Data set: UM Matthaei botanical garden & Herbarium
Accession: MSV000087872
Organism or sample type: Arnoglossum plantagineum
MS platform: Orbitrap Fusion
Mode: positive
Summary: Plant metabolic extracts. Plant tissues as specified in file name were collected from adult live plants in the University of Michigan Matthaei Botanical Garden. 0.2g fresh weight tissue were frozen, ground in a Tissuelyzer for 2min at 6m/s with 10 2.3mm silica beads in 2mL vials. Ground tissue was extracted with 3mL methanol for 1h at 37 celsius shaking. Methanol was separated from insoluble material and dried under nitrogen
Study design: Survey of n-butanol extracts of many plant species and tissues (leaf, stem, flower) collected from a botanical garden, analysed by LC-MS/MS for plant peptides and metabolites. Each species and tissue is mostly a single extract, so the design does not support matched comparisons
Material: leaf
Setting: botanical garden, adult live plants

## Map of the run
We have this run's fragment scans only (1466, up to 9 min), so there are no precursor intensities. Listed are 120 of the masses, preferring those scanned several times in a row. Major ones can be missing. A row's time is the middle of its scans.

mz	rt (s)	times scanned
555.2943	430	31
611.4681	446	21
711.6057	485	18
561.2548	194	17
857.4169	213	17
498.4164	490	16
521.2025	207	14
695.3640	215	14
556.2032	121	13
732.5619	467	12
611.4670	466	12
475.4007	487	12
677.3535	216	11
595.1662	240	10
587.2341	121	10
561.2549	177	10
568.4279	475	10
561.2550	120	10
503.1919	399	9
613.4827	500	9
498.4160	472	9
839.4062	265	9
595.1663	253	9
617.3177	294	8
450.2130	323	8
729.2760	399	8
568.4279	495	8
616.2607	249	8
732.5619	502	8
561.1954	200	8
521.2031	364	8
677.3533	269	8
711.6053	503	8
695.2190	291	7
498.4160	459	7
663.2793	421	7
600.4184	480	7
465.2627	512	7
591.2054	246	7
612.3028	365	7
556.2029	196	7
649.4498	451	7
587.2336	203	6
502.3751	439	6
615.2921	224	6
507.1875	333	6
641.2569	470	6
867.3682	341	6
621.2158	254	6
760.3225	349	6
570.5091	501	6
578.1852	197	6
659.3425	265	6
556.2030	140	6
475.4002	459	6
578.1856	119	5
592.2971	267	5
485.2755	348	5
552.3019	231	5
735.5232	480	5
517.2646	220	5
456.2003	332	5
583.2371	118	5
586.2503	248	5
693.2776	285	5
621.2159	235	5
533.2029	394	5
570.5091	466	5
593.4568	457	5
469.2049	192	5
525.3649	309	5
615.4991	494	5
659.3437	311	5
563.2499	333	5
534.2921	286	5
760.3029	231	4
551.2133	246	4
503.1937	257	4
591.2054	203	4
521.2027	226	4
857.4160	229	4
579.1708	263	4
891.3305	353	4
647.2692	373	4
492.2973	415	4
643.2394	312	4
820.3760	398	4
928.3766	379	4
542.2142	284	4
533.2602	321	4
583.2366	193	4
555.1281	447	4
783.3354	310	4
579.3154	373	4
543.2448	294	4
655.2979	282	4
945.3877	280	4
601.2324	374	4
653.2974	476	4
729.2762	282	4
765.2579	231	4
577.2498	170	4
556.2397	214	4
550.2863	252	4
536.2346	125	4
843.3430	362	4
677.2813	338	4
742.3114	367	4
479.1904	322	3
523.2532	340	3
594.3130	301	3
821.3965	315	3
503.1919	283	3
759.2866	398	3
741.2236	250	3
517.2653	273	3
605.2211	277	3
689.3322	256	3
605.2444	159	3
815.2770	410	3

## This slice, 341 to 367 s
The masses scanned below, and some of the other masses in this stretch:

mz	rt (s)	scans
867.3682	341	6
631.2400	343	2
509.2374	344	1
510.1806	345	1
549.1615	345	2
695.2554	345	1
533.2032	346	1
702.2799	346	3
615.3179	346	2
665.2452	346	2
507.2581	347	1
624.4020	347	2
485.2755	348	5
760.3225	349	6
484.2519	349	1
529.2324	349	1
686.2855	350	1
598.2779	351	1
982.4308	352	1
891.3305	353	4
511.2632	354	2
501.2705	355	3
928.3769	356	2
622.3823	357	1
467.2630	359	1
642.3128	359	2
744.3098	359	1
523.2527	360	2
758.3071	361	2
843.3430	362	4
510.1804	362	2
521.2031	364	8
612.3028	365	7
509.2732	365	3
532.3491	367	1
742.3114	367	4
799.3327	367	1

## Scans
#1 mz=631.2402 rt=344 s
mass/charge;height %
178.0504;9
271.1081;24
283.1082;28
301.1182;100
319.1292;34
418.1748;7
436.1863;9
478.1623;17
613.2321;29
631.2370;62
C33H35N4O9+; most likely C33H34N4O9 as [M+H]+. No structure assigned.
Peak assignments:
631.2370 C33H35N4O9+ (precursor)
613.2321 C33H33N4O8+
478.1623 C25H24N3O7+
436.1863 C24H26N3O5+
418.1748 C24H24N3O4+
319.1292 C16H19N2O5+
301.1182 C16H17N2O4+
283.1082 C16H15N2O3+
271.1081 C15H15N2O3+
178.0504 C9H8NO3+

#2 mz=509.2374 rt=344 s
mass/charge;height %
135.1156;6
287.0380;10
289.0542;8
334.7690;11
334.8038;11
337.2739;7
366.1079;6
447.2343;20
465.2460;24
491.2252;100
Formula candidates: C25H34N4NaO6+ 0.15.

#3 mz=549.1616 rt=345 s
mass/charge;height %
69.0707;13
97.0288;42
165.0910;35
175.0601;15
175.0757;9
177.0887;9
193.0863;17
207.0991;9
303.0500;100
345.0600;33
Ion formula probably C26H29O13+. A better scan would help confirm this.
Peak assignments:
345.0600 C17H13O8+
303.0500 C15H11O7+
193.0863 C11H13O3+
175.0757 C11H11O2+
175.0601 C7H11O5+
165.0910 C10H13O2+
97.0288 C5H5O2+
69.0707 C5H9+

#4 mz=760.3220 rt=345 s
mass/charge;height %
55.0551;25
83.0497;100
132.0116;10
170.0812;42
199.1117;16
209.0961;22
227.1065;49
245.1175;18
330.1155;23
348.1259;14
Fragments with one fitting formula: 83.0497 C5H7O+, 55.0551 C4H7+.

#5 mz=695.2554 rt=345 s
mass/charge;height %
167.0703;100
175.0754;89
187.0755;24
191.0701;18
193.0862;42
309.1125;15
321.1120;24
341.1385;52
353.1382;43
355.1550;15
Ion formula probably C33H43O16+. Class: 2-arylbenzofuran flavonoids.
Peak assignments:
355.1550 C21H23O5+
353.1382 C21H21O5+
341.1385 C20H21O5+
321.1120 C20H17O4+
309.1125 C19H17O4+
193.0862 C11H13O3+
191.0701 C11H11O3+
187.0755 C12H11O2+
175.0754 C11H11O2+
167.0703 C9H11O3+

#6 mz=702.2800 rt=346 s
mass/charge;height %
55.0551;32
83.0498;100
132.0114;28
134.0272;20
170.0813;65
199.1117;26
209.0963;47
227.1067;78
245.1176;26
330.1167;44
Formula candidates: C32H48NO14S+ 0.62. Under C32H48NO14S+: assigned product ions: 330.1167 C18H20NO3S+, 245.1176 C15H17O3+, 227.1067 C15H15O2+, 209.0963 C15H13O+, 199.1117 C14H15O+, 170.0813 C8H12NO3+, 83.0498 C5H7O+, 55.0551 C4H7+.

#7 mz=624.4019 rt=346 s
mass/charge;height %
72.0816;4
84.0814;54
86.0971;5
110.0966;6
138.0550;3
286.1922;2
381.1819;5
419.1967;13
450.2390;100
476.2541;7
Fragments with one fitting formula: 110.0966 C7H12N+, 84.0814 C5H10N+. Often a marker: 84.0814 (lysine or pipecolate immonium); isomers are possible.

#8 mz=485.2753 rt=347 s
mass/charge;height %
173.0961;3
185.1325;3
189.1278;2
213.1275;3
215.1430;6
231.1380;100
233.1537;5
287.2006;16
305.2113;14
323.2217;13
Formula candidates: C25H41O9+ 0.78; C26H45O4S2+ 0.09. Under C25H41O9+: peaks explained: 323.2217 C19H31O4+, 305.2113 C19H29O3+, 287.2006 C19H27O2+, 233.1537 C15H21O2+, 231.1380 C15H19O2+, 215.1430 C15H19O+. Precursor loses C6H10O5 to 323.2217, C6H12O6 to 305.2113.

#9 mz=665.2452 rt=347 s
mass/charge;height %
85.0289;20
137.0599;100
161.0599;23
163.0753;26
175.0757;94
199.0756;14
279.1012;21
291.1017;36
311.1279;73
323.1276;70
[M+H-H2O]+ of C32H42O16; a weak lead is COc1cc(C2Oc3c(OC)cc(C=CCOC4OC(CO)C(O)C(O)C4O)cc3C2CO)ccc1OC1OC(CO)C(O)C(O)C1O or something close to it. Class: 2-arylbenzofuran flavonoids.
Peak assignments:
323.1276 C20H19O4+
311.1279 C19H19O4+
291.1017 C19H15O3+
279.1012 C18H15O3+
199.0756 C13H11O2+
175.0757 C11H11O2+
163.0753 C10H11O2+
161.0599 C10H9O2+
137.0599 C8H9O2+
85.0289 C4H5O2+

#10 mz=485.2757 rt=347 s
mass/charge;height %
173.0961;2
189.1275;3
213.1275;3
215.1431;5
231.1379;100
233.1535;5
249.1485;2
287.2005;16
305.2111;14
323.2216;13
Formula candidates: C25H41O9+ 0.60; C26H37N4O5+ 0.14; C26H45O4S2+ 0.11. Under C25H41O9+: fragments: 323.2216 C19H31O4+, 305.2111 C19H29O3+, 287.2005 C19H27O2+, 233.1535 C15H21O2+, 231.1379 C15H19O2+, 215.1431 C15H19O+. Precursor loses C6H10O5 to 323.2216, C6H12O6 to 305.2111.

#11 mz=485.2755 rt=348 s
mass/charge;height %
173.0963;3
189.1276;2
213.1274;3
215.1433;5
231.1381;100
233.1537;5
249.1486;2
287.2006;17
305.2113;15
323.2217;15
Formula candidates: C25H41O9+ 0.58; C26H37N4O5+ 0.13; C26H45O4S2+ 0.12. Under C25H41O9+: assigned product ions: 323.2217 C19H31O4+, 305.2113 C19H29O3+, 287.2006 C19H27O2+, 233.1537 C15H21O2+, 231.1381 C15H19O2+, 215.1433 C15H19O+. Precursor loses C6H10O5 to 323.2217, C6H12O6 to 305.2113.

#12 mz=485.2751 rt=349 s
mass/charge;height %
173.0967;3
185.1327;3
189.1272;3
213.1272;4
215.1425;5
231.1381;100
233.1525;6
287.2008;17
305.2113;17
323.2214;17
Formula candidates: C25H41O9+ 0.89. Under C25H41O9+: fragments: 323.2214 C19H31O4+, 305.2113 C19H29O3+, 287.2008 C19H27O2+, 231.1381 C15H19O2+, 215.1425 C15H19O+. Precursor loses C6H10O5 to 323.2214, C6H12O6 to 305.2113.

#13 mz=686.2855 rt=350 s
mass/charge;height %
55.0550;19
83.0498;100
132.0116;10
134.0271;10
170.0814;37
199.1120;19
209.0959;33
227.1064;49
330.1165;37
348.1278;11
Fragments with one fitting formula: 170.0814 C8H12NO3+, 83.0498 C5H7O+, 55.0550 C4H7+.

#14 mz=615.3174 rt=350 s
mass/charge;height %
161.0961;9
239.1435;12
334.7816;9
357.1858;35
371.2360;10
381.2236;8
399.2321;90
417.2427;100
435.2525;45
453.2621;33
Ion formula probably C34H47O10+.
Peak assignments:
453.2621 C28H37O5+
435.2525 C28H35O4+
417.2427 C28H33O3+
371.2360 C27H31O+
239.1435 C17H19O+
161.0961 C11H13O+

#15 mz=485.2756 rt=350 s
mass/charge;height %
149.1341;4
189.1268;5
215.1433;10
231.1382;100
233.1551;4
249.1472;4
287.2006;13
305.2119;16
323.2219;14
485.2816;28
Formula candidates: C26H37N4O5+ 0.09. Precursor loses C6H10O5 to 323.2219, C6H12O6 to 305.2119.

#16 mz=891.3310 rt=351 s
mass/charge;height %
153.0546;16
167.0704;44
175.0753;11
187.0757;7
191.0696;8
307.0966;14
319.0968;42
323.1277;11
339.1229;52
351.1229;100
Ion formula probably C43H55O20+.
Peak assignments:
351.1229 C21H19O5+
339.1229 C20H19O5+
323.1277 C20H19O4+
319.0968 C20H15O4+
307.0966 C19H15O4+
191.0696 C11H11O3+
187.0757 C12H11O2+
175.0753 C11H11O2+
167.0704 C9H11O3+
153.0546 C8H9O3+

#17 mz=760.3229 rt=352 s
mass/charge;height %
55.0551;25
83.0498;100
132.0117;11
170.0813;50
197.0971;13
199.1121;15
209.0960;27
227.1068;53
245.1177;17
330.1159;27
Fragments with one fitting formula: 83.0498 C5H7O+, 55.0551 C4H7+.

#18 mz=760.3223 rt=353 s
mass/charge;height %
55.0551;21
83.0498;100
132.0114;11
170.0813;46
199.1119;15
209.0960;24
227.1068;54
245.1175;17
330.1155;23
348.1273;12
Fragments with one fitting formula: 83.0498 C5H7O+, 55.0551 C4H7+.

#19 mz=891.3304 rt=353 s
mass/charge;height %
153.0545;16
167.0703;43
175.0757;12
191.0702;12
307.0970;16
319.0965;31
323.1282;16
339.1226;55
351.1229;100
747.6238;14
C43H55O20+; most likely C43H54O20 as [M+H]+. No structure assigned.
Peak assignments:
351.1229 C21H19O5+
339.1226 C20H19O5+
323.1282 C20H19O4+
319.0965 C20H15O4+
307.0970 C19H15O4+
191.0702 C11H11O3+
175.0757 C11H11O2+
167.0703 C9H11O3+
153.0545 C8H9O3+

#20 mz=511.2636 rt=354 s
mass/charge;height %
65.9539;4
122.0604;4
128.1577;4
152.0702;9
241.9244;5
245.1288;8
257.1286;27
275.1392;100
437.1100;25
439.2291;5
Ion formula probably C27H41O7S+. What was isolated is the M+2 isotope of that ion.

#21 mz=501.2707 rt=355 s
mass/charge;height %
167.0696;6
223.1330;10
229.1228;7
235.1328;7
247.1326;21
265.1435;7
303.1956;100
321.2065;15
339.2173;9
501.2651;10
Ion formula probably C25H41O10+.
Peak assignments:
501.2651 C25H41O10+ (precursor)
339.2173 C19H31O5+
321.2065 C19H29O4+
303.1956 C19H27O3+
265.1435 C15H21O4+
247.1326 C15H19O3+
235.1328 C14H19O3+
229.1228 C15H17O2+
223.1330 C13H19O3+
167.0696 C9H11O3+

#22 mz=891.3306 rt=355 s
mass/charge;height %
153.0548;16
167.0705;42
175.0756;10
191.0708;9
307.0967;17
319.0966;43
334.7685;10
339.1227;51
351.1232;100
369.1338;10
C43H55O20+; most likely C43H54O20 as [M+H]+. No structure assigned.
Peak assignments:
369.1338 C21H21O6+
351.1232 C21H19O5+
339.1227 C20H19O5+
319.0966 C20H15O4+
307.0967 C19H15O4+
191.0708 C11H11O3+
175.0756 C11H11O2+
167.0705 C9H11O3+
153.0548 C8H9O3+

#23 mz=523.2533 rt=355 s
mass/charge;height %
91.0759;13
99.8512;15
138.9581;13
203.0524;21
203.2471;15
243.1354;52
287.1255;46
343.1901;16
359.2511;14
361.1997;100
Precursor loses C6H10O5 to 361.1997, C6H12O6 to 343.1901. Fragments with one fitting formula: 91.0759 C4H11O2+.

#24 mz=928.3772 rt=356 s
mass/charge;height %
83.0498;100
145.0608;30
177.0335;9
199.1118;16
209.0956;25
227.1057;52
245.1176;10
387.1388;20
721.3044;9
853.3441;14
Ion formula probably C41H63NNaO21+. Another ion of the same compound would help confirm this.
Peak assignments:
853.3441 C39H58NaO19+
387.1388 C28H19O2+
245.1176 C15H17O3+
227.1057 C15H15O2+
209.0956 C15H13O+
199.1118 C14H15O+
83.0498 C5H7O+

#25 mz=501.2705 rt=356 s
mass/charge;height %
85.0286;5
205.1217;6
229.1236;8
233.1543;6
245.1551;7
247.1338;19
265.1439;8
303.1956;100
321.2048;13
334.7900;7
Ion formula probably C25H41O10+.
Peak assignments:
321.2048 C19H29O4+
303.1956 C19H27O3+
265.1439 C15H21O4+
247.1338 C15H19O3+
245.1551 C16H21O2+
233.1543 C15H21O2+
229.1236 C15H17O2+
205.1217 C13H17O2+
85.0286 C4H5O2+

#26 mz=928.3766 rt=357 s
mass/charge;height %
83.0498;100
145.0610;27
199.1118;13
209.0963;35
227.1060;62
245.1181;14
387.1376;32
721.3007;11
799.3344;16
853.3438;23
Ion formula probably C41H63NNaO21+. Another ion of the same compound would help confirm this.
Peak assignments:
853.3438 C39H58NaO19+
799.3344 C36H56NaO18+
245.1181 C15H17O3+
227.1060 C15H15O2+
209.0963 C15H13O+
199.1118 C14H15O+
83.0498 C5H7O+

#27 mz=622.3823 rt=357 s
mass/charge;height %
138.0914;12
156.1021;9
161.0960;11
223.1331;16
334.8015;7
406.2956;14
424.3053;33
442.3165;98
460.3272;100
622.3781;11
C30H56NO12+; most likely C30H55NO12 as [M+H]+. No structure assigned.
Peak assignments:
622.3781 C30H56NO12+ (precursor)
460.3272 C24H46NO7+
442.3165 C24H44NO6+
424.3053 C24H42NO5+
223.1331 C13H19O3+
161.0960 C11H13O+
156.1021 C8H14NO2+
138.0914 C8H12NO+

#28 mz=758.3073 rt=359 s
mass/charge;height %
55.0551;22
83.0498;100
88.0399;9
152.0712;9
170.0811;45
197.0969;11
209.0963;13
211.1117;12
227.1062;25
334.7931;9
Fragments with one fitting formula: 152.0712 C8H10NO2+, 88.0399 C3H6NO2+, 83.0498 C5H7O+, 55.0551 C4H7+.

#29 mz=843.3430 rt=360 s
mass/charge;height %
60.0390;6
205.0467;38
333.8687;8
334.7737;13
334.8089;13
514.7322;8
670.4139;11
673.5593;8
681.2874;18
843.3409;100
Ion formula probably C42H52N4NaO13+. Another ion of the same compound would help confirm this.

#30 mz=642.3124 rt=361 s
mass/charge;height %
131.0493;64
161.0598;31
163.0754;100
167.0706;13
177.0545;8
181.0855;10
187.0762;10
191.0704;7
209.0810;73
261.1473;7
C31H48NO13+; most likely C31H44O13 as [M+NH4]+. No structure assigned. Another ion of the same compound would help confirm this.
Peak assignments:
209.0810 C11H13O4+
191.0704 C11H11O3+
187.0762 C12H11O2+
181.0855 C10H13O3+
177.0545 C10H9O3+
167.0706 C9H11O3+
163.0754 C10H11O2+
161.0598 C10H9O2+
131.0493 C9H7O+

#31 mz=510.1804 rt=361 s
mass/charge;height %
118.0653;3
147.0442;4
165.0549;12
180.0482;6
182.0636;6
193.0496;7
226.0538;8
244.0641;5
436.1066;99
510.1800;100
Formula candidates: C24H32NO9S+ 0.08.

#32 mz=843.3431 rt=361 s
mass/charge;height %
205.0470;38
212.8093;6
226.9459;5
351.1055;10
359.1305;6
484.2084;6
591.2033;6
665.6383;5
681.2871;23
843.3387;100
C42H52N4NaO13+; most likely C42H52N4O13 as [M+Na]+. No structure assigned. Another ion of the same compound would help confirm this.
Peak assignments:
843.3387 C42H52N4NaO13+ (precursor)
591.2033 C27H36NaO13+
205.0470 C9H10NaO4+

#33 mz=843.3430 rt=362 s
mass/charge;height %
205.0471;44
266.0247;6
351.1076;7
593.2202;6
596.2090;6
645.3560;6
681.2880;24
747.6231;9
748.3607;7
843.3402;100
Ion formula probably C42H52N4NaO13+. Another ion of the same compound would help confirm this.
Peak assignments:
843.3402 C42H52N4NaO13+ (precursor)
748.3607 C41H52N2O11+•
205.0471 C9H10NaO4+

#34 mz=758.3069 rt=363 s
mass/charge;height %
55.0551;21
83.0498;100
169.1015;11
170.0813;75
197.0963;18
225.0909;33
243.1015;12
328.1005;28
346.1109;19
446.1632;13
Fragments with one fitting formula: 169.1015 C13H13+, 83.0498 C5H7O+, 55.0551 C4H7+.

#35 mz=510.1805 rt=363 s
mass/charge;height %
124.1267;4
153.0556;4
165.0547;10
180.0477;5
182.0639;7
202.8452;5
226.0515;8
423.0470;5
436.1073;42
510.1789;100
Formula candidates: C24H32NO9S+ 0.11. Fragments with one fitting formula: 153.0556 C8H9O3+.

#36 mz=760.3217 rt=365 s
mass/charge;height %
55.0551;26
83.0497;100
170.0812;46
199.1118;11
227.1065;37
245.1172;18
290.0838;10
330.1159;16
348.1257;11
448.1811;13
Fragments with one fitting formula: 83.0497 C5H7O+, 55.0551 C4H7+.

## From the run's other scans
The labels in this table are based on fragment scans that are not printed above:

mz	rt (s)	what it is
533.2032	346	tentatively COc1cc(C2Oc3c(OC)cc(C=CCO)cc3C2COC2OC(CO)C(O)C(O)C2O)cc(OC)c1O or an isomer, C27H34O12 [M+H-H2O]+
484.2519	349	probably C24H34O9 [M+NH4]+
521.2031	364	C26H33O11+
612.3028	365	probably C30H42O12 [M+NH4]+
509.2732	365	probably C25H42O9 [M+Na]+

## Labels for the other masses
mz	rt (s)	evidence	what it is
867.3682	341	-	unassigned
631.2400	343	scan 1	probably C33H34N4O9 [M+H]+
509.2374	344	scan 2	unassigned
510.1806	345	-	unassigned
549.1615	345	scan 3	tentatively C26H29O13+
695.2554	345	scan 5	tentatively C33H43O16+
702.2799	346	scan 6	unassigned
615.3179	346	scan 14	tentatively C34H47O10+
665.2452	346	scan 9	tentatively COc1cc(C2Oc3c(OC)cc(C=CCOC4OC(CO)C(O)C(O)C4O)cc3C2CO)ccc1OC1OC(CO)C(O)C(O)C1O or an isomer, C32H42O16 [M+H-H2O]+
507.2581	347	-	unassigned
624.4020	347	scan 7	unassigned
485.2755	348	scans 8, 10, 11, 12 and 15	unassigned
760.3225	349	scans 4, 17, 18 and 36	unassigned
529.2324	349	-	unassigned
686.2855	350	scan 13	unassigned
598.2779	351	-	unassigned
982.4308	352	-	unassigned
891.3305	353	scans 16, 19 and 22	probably C43H54O20 [M+H]+
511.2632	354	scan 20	perhaps an isotope peak of C27H41O7S+
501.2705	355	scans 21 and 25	tentatively C25H41O10+
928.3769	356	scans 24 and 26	tentatively C41H63NNaO21+
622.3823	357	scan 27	probably C30H55NO12 [M+H]+
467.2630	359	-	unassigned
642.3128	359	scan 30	probably C31H44O13 [M+NH4]+
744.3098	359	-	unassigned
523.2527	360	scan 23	unassigned
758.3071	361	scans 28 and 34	unassigned
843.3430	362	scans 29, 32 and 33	probably C42H52N4O13 [M+Na]+
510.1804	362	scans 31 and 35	unassigned
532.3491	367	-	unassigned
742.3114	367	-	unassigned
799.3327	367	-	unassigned